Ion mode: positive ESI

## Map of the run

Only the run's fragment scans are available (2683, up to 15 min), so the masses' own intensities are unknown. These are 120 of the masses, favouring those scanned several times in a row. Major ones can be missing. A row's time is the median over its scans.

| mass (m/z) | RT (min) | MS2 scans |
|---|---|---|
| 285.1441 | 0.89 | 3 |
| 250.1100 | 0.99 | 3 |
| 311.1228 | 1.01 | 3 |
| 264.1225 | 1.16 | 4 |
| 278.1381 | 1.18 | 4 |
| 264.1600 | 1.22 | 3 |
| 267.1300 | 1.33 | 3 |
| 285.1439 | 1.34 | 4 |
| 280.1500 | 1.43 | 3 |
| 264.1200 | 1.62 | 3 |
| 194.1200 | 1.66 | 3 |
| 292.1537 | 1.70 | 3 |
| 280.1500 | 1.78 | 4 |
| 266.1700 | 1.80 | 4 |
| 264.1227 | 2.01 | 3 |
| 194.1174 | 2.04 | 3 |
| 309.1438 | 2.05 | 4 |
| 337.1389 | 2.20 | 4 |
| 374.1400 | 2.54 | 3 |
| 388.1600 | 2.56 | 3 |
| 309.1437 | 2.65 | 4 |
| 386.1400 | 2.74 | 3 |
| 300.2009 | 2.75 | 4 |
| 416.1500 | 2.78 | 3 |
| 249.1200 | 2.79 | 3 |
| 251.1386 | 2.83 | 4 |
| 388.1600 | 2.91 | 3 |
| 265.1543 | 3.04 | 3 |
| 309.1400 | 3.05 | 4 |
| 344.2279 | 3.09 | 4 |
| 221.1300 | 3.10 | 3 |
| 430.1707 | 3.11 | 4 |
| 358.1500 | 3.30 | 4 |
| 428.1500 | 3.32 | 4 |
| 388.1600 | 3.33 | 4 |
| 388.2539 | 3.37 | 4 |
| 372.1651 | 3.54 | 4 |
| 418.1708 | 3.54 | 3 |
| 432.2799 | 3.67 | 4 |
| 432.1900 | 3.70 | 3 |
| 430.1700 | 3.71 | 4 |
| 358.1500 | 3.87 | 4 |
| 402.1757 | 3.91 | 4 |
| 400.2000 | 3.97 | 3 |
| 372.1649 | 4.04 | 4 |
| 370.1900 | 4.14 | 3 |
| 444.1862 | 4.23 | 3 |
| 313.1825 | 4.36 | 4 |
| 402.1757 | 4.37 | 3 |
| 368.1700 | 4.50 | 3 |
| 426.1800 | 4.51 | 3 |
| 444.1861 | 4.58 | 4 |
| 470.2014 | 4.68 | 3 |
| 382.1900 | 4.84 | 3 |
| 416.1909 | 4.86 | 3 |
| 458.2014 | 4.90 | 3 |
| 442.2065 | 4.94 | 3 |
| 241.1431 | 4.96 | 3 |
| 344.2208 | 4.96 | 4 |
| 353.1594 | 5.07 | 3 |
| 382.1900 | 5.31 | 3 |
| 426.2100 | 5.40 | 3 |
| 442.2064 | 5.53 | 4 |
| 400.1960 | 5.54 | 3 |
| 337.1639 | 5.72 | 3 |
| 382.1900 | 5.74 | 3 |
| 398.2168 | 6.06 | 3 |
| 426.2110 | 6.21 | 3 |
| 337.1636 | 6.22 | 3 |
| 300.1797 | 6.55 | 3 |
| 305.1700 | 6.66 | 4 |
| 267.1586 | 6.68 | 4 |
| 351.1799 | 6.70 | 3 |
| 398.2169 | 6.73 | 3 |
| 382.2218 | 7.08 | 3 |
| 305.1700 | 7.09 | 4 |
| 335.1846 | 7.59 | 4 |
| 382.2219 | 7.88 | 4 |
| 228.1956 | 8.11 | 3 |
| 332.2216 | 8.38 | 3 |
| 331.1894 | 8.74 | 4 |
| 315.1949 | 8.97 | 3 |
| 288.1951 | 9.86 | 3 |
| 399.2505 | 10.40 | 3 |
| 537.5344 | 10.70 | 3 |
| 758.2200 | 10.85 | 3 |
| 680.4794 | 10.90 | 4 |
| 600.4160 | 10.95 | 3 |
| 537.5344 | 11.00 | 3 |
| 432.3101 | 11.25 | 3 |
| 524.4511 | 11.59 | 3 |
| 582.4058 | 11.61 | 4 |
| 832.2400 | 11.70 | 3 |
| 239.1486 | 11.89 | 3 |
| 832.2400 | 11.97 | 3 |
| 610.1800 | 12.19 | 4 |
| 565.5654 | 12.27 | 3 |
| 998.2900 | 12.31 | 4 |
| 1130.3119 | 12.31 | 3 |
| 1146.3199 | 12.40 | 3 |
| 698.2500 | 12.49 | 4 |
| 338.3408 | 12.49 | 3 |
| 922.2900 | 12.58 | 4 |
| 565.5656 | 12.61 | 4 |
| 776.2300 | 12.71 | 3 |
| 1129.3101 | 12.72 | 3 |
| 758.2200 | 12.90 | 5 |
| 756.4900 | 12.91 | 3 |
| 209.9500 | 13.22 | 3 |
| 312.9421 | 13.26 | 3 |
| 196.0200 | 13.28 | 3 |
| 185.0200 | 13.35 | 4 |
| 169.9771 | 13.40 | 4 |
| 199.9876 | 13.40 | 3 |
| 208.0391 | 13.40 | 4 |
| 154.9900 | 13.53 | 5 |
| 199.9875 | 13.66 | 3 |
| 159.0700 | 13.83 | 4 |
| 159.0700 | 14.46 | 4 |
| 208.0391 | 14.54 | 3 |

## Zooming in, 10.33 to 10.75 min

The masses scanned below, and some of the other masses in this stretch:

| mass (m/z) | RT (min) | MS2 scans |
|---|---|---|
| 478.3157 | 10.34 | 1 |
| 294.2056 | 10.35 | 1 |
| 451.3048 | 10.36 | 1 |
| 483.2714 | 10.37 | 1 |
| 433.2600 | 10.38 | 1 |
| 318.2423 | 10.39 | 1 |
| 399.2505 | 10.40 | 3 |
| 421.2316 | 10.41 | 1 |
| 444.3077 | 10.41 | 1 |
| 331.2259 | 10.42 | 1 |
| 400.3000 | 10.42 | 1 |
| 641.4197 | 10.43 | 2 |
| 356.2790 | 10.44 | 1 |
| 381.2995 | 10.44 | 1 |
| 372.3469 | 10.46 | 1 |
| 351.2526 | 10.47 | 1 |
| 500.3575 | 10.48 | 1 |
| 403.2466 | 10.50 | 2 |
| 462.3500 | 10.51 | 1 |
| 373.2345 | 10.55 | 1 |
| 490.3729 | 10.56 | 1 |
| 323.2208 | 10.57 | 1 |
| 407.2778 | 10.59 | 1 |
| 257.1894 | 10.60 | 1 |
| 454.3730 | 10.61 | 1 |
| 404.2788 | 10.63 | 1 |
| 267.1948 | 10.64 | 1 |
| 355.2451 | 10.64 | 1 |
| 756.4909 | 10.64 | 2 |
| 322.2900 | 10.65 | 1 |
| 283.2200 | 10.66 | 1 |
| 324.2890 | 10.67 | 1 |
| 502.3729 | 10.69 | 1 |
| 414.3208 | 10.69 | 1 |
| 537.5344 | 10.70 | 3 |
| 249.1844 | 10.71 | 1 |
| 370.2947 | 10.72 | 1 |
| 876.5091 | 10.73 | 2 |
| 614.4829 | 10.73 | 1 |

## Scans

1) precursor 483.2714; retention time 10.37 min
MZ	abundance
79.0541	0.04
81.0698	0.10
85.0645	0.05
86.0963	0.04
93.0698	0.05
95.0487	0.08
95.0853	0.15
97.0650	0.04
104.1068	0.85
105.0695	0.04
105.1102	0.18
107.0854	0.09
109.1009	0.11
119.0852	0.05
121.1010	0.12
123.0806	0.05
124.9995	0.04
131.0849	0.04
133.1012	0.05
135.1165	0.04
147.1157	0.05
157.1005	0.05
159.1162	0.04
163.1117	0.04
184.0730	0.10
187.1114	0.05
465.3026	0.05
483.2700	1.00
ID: Best ion formula, uncertain: C22H44O9P+. This scan alone may not settle the call.

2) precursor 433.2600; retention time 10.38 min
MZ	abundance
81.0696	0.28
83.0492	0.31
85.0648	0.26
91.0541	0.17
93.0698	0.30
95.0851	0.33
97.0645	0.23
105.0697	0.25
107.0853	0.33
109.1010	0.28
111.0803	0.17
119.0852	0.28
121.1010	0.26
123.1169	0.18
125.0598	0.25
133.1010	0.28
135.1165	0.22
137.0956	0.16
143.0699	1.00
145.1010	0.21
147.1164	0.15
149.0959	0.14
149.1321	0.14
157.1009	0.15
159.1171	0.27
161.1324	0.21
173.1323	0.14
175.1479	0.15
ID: Formula only (level 4): C25H36O6, [M+H]+.
Assigned peaks:
81.0696 C6H9+
83.0492 C5H7O+
85.0648 C5H9O+
91.0541 C7H7+
93.0698 C7H9+
95.0851 C7H11+
97.0645 C6H9O+
105.0697 C8H9+
107.0853 C8H11+
109.1010 C8H13+
111.0803 C7H11O+
119.0852 C9H11+
123.1169 C9H15+
125.0598 C7H9O2+
135.1165 C10H15+
137.0956 C9H13O+
143.0699 C7H11O3+
147.1164 C11H15+
149.0959 C10H13O+
149.1321 C11H17+
157.1009 C12H13+
159.1171 C12H15+
161.1324 C12H17+
173.1323 C13H17+
175.1479 C13H19+

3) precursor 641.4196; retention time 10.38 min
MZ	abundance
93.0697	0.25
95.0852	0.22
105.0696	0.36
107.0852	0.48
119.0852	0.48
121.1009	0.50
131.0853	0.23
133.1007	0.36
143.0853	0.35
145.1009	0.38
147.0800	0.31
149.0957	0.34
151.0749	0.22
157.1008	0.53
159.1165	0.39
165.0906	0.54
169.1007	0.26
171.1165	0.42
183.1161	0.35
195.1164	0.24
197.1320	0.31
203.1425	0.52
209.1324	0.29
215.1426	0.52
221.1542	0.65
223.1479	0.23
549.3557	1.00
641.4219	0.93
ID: Composition C42H57O5+; not identified further. Class: Prenol lipids.
Assigned peaks:
93.0697 C7H9+
95.0852 C7H11+
105.0696 C8H9+
107.0852 C8H11+
119.0852 C9H11+
131.0853 C10H11+
143.0853 C11H11+
147.0800 C10H11O+
149.0957 C10H13O+
151.0749 C9H11O2+
157.1008 C12H13+
159.1165 C12H15+
165.0906 C10H13O2+
169.1007 C13H13+
171.1165 C13H15+
183.1161 C14H15+
195.1164 C15H15+
197.1320 C15H17+
203.1425 C14H19O+
209.1324 C16H17+
215.1426 C15H19O+
223.1479 C17H19+
549.3557 C35H49O5+ (C7H8 lost)
641.4219 C42H57O5+ precursor
Candidates for C42H58O6 [M+H-H2O]+, with the chance of each:
Fucoxanthin, CC(=O)OC1CC(C)(C)C(=C=CC(C)=CC=CC(C)=CC=CC=C(C)C=CC=C(C)C(=O)CC23OC2(C)CC(O)CC3(C)C)C(C)(O)C1, p=23%
other, p=77%

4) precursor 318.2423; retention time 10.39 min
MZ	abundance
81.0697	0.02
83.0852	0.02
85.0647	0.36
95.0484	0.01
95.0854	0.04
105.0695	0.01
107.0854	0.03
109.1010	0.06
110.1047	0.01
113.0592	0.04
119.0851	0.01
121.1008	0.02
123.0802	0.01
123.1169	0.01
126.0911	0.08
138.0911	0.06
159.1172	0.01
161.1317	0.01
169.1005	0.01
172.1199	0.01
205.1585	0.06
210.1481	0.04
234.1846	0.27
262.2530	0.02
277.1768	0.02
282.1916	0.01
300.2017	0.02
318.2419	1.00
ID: Composition C20H32NO2+; not identified further.
Assigned peaks:
81.0697 C6H9+
83.0852 C6H11+
85.0647 C5H9O+
95.0854 C7H11+
107.0854 C8H11+
109.1010 C8H13+
113.0592 C6H9O2+
119.0851 C9H11+
126.0911 C7H12NO+
138.0911 C8H12NO+
205.1585 C14H21O+
210.1481 C12H20NO2+
234.1846 C15H24NO+ (C5H8O lost)
262.2530 C18H32N+ (C2O2 lost)
318.2419 C20H32NO2+ precursor

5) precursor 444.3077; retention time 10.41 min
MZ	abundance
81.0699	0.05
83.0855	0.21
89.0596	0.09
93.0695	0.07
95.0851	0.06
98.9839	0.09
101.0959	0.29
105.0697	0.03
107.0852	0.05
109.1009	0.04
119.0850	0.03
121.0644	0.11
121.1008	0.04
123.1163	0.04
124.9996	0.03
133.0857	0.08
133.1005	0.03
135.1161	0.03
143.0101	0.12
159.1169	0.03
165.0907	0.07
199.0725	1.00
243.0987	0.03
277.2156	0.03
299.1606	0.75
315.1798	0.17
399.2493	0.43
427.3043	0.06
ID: Ion C20H47NO7P+, likely [M+NH4]+ of C20H43O7P; structure open. This scan alone may not settle the call.
Assigned peaks:
81.0699 C6H9+
83.0855 C6H11+
89.0596 C4H9O2+
93.0695 C7H9+
95.0851 C7H11+
98.9839 H4O4P+
101.0959 C6H13O+
107.0852 C8H11+
109.1009 C8H13+
121.0644 C8H9O+
143.0101 C2H8O5P+
165.0907 C10H13O2+
199.0725 C6H16O5P+
299.1606 C12H28O6P+
399.2493 C18H40O7P+ (C2H7N lost)

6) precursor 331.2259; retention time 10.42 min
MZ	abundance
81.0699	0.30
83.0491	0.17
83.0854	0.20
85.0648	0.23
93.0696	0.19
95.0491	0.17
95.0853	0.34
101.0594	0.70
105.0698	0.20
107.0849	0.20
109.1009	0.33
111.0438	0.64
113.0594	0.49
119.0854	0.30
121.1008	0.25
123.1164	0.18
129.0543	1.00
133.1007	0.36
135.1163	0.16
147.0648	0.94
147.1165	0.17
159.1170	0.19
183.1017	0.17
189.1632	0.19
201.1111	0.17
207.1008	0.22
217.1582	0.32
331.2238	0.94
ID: Composition C21H31O3+; not identified further.
Assigned peaks:
81.0699 C6H9+
83.0491 C5H7O+
83.0854 C6H11+
85.0648 C5H9O+
93.0696 C7H9+
95.0491 C6H7O+
95.0853 C7H11+
101.0594 C5H9O2+
105.0698 C8H9+
107.0849 C8H11+
109.1009 C8H13+
111.0438 C6H7O2+
113.0594 C6H9O2+
119.0854 C9H11+
123.1164 C9H15+
129.0543 C6H9O3+
135.1163 C10H15+
147.1165 C11H15+
159.1170 C12H15+
183.1017 C10H15O3+
189.1632 C14H21+
207.1008 C12H15O3+
217.1582 C15H21O+
331.2238 C21H31O3+ precursor

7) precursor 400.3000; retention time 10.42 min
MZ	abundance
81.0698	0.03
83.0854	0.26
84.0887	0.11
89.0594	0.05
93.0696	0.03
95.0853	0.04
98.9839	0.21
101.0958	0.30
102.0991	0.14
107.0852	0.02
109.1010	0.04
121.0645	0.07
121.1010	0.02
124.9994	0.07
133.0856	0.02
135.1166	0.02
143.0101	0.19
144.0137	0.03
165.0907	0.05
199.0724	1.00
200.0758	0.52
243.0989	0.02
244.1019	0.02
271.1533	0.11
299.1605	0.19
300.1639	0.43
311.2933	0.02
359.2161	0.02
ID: Fragments with one fitting formula: 121.0645 C8H9O+, 101.0958 C6H13O+, 83.0854 C6H11+. No formula scored well. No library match.

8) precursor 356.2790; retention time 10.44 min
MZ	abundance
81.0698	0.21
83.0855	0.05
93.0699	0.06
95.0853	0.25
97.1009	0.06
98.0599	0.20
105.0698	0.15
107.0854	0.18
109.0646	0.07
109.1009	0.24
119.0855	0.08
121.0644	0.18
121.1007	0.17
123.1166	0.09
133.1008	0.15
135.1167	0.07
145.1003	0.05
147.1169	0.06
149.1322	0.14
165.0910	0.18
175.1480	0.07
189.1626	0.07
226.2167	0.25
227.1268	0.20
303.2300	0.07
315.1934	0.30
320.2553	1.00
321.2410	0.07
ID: Composition C20H38NO4+; not identified further.
Assigned peaks:
81.0698 C6H9+
83.0855 C6H11+
93.0699 C7H9+
95.0853 C7H11+
97.1009 C7H13+
98.0599 C5H8NO+
105.0698 C8H9+
107.0854 C8H11+
109.0646 C7H9O+
109.1009 C8H13+
119.0855 C9H11+
121.0644 C8H9O+
123.1166 C9H15+
135.1167 C10H15+
147.1169 C11H15+
149.1322 C11H17+
165.0910 C10H13O2+
175.1480 C13H19+
189.1626 C14H21+
226.2167 C14H28NO+
227.1268 C12H19O4+
303.2300 C20H31O2+ (2 H2O + NH3 lost)
321.2410 C20H33O3+ (H2O + NH3 lost)

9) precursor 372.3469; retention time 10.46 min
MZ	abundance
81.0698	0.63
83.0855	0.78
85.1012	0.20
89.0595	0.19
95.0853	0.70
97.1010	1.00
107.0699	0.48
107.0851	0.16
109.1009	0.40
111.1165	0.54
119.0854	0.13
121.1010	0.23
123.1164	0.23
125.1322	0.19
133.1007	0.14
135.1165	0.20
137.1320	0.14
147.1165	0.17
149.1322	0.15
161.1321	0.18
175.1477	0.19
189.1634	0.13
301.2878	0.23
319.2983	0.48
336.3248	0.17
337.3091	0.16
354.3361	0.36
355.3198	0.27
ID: Composition C22H46NO3+; not identified further.
Assigned peaks:
81.0698 C6H9+
83.0855 C6H11+
85.1012 C6H13+
95.0853 C7H11+
97.1010 C7H13+
107.0699 C4H11O3+
107.0851 C8H11+
109.1009 C8H13+
111.1165 C8H15+
119.0854 C9H11+
123.1164 C9H15+
125.1322 C9H17+
135.1165 C10H15+
137.1320 C10H17+
147.1165 C11H15+
149.1322 C11H17+
161.1321 C12H17+
175.1477 C13H19+
189.1634 C14H21+
301.2878 C22H37+
319.2983 C22H39O+ (2 H2O + NH3 lost)
336.3248 C22H42NO+ (2 H2O lost)
337.3091 C22H41O2+ (H2O + NH3 lost)
354.3361 C22H44NO2+ (H2O lost)
355.3198 C22H43O3+ (NH3 lost)

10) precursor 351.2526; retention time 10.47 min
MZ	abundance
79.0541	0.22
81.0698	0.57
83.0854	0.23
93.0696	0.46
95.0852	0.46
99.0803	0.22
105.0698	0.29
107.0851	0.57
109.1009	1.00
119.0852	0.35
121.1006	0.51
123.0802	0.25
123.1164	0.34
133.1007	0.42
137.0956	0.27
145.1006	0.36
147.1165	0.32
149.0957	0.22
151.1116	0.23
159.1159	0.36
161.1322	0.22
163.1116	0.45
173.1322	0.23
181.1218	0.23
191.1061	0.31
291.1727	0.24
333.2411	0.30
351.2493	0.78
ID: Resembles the [M+H]+ spectrum of FA 20:3 (m/z 307.2632); the precursor differs by +CO2. Likely C21H34O4, observed as [M+H]+. Treat the relationship as a lead only.
Assigned peaks:
79.0541 C6H7+
81.0698 C6H9+
83.0854 C6H11+
93.0696 C7H9+
95.0852 C7H11+
99.0803 C6H11O+
105.0698 C8H9+
107.0851 C8H11+
109.1009 C8H13+
119.0852 C9H11+
123.0802 C8H11O+
123.1164 C9H15+
137.0956 C9H13O+
147.1165 C11H15+
149.0957 C10H13O+
151.1116 C10H15O+
159.1159 C12H15+
161.1322 C12H17+
163.1116 C11H15O+
173.1322 C13H17+
181.1218 C11H17O2+
191.1061 C12H15O2+
333.2411 C21H33O3+ (H2O lost)
351.2493 C21H35O4+ precursor

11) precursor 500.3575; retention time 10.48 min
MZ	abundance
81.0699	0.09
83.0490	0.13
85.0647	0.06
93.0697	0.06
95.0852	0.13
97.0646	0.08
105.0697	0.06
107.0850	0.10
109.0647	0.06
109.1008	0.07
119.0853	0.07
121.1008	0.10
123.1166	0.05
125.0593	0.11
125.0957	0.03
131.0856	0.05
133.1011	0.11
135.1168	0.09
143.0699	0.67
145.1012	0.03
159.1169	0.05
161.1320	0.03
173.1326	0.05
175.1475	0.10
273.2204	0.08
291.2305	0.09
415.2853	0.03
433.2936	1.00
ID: Ion C27H50NO7+, likely [M+NH4]+ of C27H46O7; structure open.
Assigned peaks:
81.0699 C6H9+
83.0490 C5H7O+
85.0647 C5H9O+
93.0697 C7H9+
95.0852 C7H11+
97.0646 C6H9O+
105.0697 C8H9+
107.0850 C8H11+
109.0647 C7H9O+
109.1008 C8H13+
119.0853 C9H11+
123.1166 C9H15+
125.0593 C7H9O2+
131.0856 C10H11+
135.1168 C10H15+
143.0699 C7H11O3+
159.1169 C12H15+
173.1326 C13H17+
175.1475 C13H19+
273.2204 C19H29O+
291.2305 C19H31O2+
433.2936 C26H41O5+

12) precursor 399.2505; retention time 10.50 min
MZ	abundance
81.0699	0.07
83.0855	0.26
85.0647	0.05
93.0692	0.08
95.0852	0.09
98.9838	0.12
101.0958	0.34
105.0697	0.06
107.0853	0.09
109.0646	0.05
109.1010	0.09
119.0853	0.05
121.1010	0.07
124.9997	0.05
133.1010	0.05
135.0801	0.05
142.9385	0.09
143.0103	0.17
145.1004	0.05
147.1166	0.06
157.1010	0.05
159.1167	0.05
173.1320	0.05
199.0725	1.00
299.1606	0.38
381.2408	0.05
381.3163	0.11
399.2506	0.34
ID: Likely Tri(butoxyethyl)phosphate, CCCCOCCOP(=O)(OCCOCCCC)OCCOCCCC (C18H39O7P, [M+H]+). Class: Organic phosphoric acids and derivatives.
Assigned peaks:
81.0699 C6H9+
83.0855 C6H11+
85.0647 C5H9O+
93.0692 C7H9+
95.0852 C7H11+
98.9838 H4O4P+
101.0958 C6H13O+ from *CCOCCCC
105.0697 C8H9+
107.0853 C8H11+
109.0646 C7H9O+
109.1010 C8H13+
119.0853 C9H11+
124.9997 C2H6O4P+
135.0801 C9H11O+
143.0103 C2H8O5P+
147.1166 C11H15+
157.1010 C12H13+
159.1167 C12H15+
173.1320 C13H17+
199.0725 C6H16O5P+
299.1606 C12H28O6P+ from *OP(=O)(OCCOCCCC)OCCOCCCC
381.2408 C18H38O6P+ (H2O lost)
399.2506 C18H40O7P+ precursor
Candidates for C18H39O7P [M+H]+, with the chance of each:
Tri(butoxyethyl)phosphate, CCCCOCCOP(=O)(OCCOCCCC)OCCOCCCC, p=83%
other, p=17%

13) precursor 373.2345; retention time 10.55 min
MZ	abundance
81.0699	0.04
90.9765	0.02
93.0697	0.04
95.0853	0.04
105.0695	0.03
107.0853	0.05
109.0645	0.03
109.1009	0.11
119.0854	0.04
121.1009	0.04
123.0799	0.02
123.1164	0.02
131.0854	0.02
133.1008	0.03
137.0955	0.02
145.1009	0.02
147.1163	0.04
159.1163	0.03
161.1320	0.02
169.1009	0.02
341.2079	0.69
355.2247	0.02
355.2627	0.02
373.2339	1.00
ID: Elutes with scan 10, and the two masses fit one molecule, C21H34O4, as [M+H]+ there and [M+Na]+ here. So this ion is probably C21H34NaO4+.
Assigned peaks:
81.0699 C6H9+
93.0697 C7H9+
95.0853 C7H11+
105.0695 C8H9+
107.0853 C8H11+
109.0645 C7H9O+
109.1009 C8H13+
119.0854 C9H11+
147.1163 C11H15+
159.1163 C12H15+
341.2079 C20H30NaO3+ (CH4O lost)
373.2339 C21H34NaO4+ precursor

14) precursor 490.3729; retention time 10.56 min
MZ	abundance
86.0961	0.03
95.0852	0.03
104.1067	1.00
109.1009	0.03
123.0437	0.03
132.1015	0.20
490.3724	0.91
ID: Composition C26H52NO7+; not identified further.
Assigned peaks:
104.1067 C5H14NO+
132.1015 C6H14NO2+
490.3724 C26H52NO7+ precursor

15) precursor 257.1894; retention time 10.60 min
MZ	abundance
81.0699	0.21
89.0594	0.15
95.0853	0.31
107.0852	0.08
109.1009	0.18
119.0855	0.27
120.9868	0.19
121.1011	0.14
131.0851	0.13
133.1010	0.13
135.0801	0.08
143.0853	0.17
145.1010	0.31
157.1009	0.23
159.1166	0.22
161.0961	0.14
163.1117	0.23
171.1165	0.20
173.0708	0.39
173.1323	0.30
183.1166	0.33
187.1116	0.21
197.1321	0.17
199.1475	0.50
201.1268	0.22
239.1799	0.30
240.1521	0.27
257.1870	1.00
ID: Neutral losses: H2O to 239.1799, C4H8 to 201.1268. Fragments with one fitting formula: 173.1323 C13H17+, 171.1165 C13H15+, 163.1117 C11H15O+, 159.1166 C12H15+, 157.1009 C12H13+, 143.0853 C11H11+, 135.0801 C9H11O+, 131.0851 C10H11+, 119.0855 C9H11+, 109.1009 C8H13+, 107.0852 C8H11+, 95.0853 C7H11+, 81.0699 C6H9+. No formula scored well. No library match.

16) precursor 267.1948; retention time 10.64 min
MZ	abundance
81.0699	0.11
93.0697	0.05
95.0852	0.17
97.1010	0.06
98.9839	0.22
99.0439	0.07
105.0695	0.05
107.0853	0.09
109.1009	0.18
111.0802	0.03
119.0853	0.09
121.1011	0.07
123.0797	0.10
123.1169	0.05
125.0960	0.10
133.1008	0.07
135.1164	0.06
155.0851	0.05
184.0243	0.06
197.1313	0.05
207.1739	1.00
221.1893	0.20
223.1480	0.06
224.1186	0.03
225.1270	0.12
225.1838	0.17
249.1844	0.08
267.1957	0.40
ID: Composition C16H27O3+; not identified further.
Assigned peaks:
81.0699 C6H9+
93.0697 C7H9+
95.0852 C7H11+
97.1010 C7H13+
99.0439 C5H7O2+
105.0695 C8H9+
107.0853 C8H11+
109.1009 C8H13+
119.0853 C9H11+
123.0797 C8H11O+
123.1169 C9H15+
125.0960 C8H13O+
135.1164 C10H15+
197.1313 C15H17+
207.1739 C14H23O+ (C2H4O2 lost)
221.1893 C15H25O+ (CH2O2 lost)
225.1838 C14H25O2+ (C2H2O lost)
249.1844 C16H25O2+ (H2O lost)
267.1957 C16H27O3+ precursor

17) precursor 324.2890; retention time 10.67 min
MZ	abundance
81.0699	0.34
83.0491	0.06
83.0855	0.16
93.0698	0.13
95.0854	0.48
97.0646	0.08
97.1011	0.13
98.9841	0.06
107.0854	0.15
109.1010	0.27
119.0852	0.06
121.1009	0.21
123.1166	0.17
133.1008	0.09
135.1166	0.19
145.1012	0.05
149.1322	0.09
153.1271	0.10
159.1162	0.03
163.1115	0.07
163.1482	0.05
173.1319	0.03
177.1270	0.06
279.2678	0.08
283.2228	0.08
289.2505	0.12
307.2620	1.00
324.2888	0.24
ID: Composition C20H38NO2+; not identified further.
Assigned peaks:
81.0699 C6H9+
83.0491 C5H7O+
83.0855 C6H11+
93.0698 C7H9+
95.0854 C7H11+
97.0646 C6H9O+
97.1011 C7H13+
107.0854 C8H11+
109.1010 C8H13+
119.0852 C9H11+
123.1166 C9H15+
135.1166 C10H15+
149.1322 C11H17+
153.1271 C10H17O+
163.1115 C11H15O+
163.1482 C12H19+
177.1270 C12H17O+
279.2678 C19H35O+ (CH3NO lost)
307.2620 C20H35O2+ (NH3 lost)
324.2888 C20H38NO2+ precursor

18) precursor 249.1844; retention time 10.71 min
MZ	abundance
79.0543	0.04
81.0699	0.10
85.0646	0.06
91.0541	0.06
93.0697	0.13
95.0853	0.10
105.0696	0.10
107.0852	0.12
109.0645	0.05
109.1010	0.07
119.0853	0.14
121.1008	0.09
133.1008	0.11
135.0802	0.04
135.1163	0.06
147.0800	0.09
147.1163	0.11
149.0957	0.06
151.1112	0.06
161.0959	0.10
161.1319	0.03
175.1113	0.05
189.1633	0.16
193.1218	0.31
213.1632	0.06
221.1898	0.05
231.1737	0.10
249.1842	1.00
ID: Composition C16H25O2+; not identified further.
Assigned peaks:
79.0543 C6H7+
81.0699 C6H9+
85.0646 C5H9O+
91.0541 C7H7+
93.0697 C7H9+
95.0853 C7H11+
105.0696 C8H9+
107.0852 C8H11+
109.0645 C7H9O+
109.1010 C8H13+
119.0853 C9H11+
135.0802 C9H11O+
135.1163 C10H15+
147.0800 C10H11O+
147.1163 C11H15+
149.0957 C10H13O+
151.1112 C10H15O+ (C6H10O lost)
161.0959 C11H13O+ (C5H12O lost)
161.1319 C12H17+ (C4H8O2 lost)
175.1113 C12H15O+ (C4H10O lost)
189.1633 C14H21+ (C2H4O2 lost)
193.1218 C12H17O2+ (C4H8 lost)
213.1632 C16H21+ (2 H2O lost)
221.1898 C15H25O+ (CO lost)
231.1737 C16H23O+ (H2O lost)
249.1842 C16H25O2+ precursor

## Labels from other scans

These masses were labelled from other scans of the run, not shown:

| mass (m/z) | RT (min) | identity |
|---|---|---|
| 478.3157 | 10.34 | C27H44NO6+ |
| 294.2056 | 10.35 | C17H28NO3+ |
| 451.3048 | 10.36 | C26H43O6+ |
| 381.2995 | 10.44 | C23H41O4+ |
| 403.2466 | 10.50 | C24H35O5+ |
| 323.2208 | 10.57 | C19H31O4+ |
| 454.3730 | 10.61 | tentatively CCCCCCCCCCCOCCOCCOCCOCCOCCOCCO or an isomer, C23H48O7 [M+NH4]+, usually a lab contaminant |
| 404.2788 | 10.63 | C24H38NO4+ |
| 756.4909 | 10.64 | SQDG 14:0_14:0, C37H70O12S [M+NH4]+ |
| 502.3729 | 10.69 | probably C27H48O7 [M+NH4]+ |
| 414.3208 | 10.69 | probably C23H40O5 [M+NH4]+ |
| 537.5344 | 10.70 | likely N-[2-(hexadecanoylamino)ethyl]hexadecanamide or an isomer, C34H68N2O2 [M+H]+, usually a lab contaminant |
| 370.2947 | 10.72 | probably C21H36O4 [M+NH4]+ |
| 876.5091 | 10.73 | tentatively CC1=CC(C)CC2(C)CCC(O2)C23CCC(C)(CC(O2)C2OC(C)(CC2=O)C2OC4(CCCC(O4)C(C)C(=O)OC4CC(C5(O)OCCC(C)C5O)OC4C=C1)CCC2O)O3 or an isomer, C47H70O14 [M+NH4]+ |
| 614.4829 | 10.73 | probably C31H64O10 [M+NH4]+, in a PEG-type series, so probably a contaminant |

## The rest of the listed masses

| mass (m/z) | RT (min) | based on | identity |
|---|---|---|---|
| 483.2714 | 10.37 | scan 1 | tentatively C22H44O9P+ |
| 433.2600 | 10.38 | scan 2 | probably C25H36O6 [M+H]+ |
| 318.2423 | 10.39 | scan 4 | C20H32NO2+ |
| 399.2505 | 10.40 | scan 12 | likely Tri(butoxyethyl)phosphate, C18H39O7P [M+H]+, usually a lab contaminant |
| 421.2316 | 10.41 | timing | probably [M+Na]+ of the molecule that gives 399.2505 (likely Tri(butoxyethyl)phosphate), usually a lab contaminant |
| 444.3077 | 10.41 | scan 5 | probably C20H43O7P [M+NH4]+ |
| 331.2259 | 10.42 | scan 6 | C21H31O3+ |
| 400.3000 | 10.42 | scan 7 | unknown |
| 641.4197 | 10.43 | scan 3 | C42H57O5+ |
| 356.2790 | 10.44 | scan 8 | C20H38NO4+ |
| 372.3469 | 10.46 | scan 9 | C22H46NO3+ |
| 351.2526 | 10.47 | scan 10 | probably C21H34O4 [M+H]+ |
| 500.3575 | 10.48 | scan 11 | probably C27H46O7 [M+NH4]+ |
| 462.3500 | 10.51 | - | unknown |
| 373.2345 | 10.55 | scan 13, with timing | probably [M+Na]+ of the molecule that gives 351.2526 (C21H34O4) |
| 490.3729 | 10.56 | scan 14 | C26H52NO7+ |
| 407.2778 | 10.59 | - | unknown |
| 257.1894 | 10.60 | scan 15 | unknown |
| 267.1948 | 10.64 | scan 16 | C16H27O3+ |
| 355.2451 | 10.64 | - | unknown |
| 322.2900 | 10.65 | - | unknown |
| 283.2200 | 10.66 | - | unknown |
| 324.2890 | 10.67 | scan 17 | C20H38NO2+ |
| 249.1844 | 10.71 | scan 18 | C16H25O2+ |

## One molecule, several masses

- At 10.40 min, 2 masses probably come from one molecule, likely Tri(butoxyethyl)phosphate (C18H39O7P), usually a lab contaminant: 399.2505 [M+H]+ and 421.2316 [M+Na]+.
- At 10.47 min, 2 masses probably come from one molecule, C21H34O4: 351.2526 [M+H]+ and 373.2345 [M+Na]+.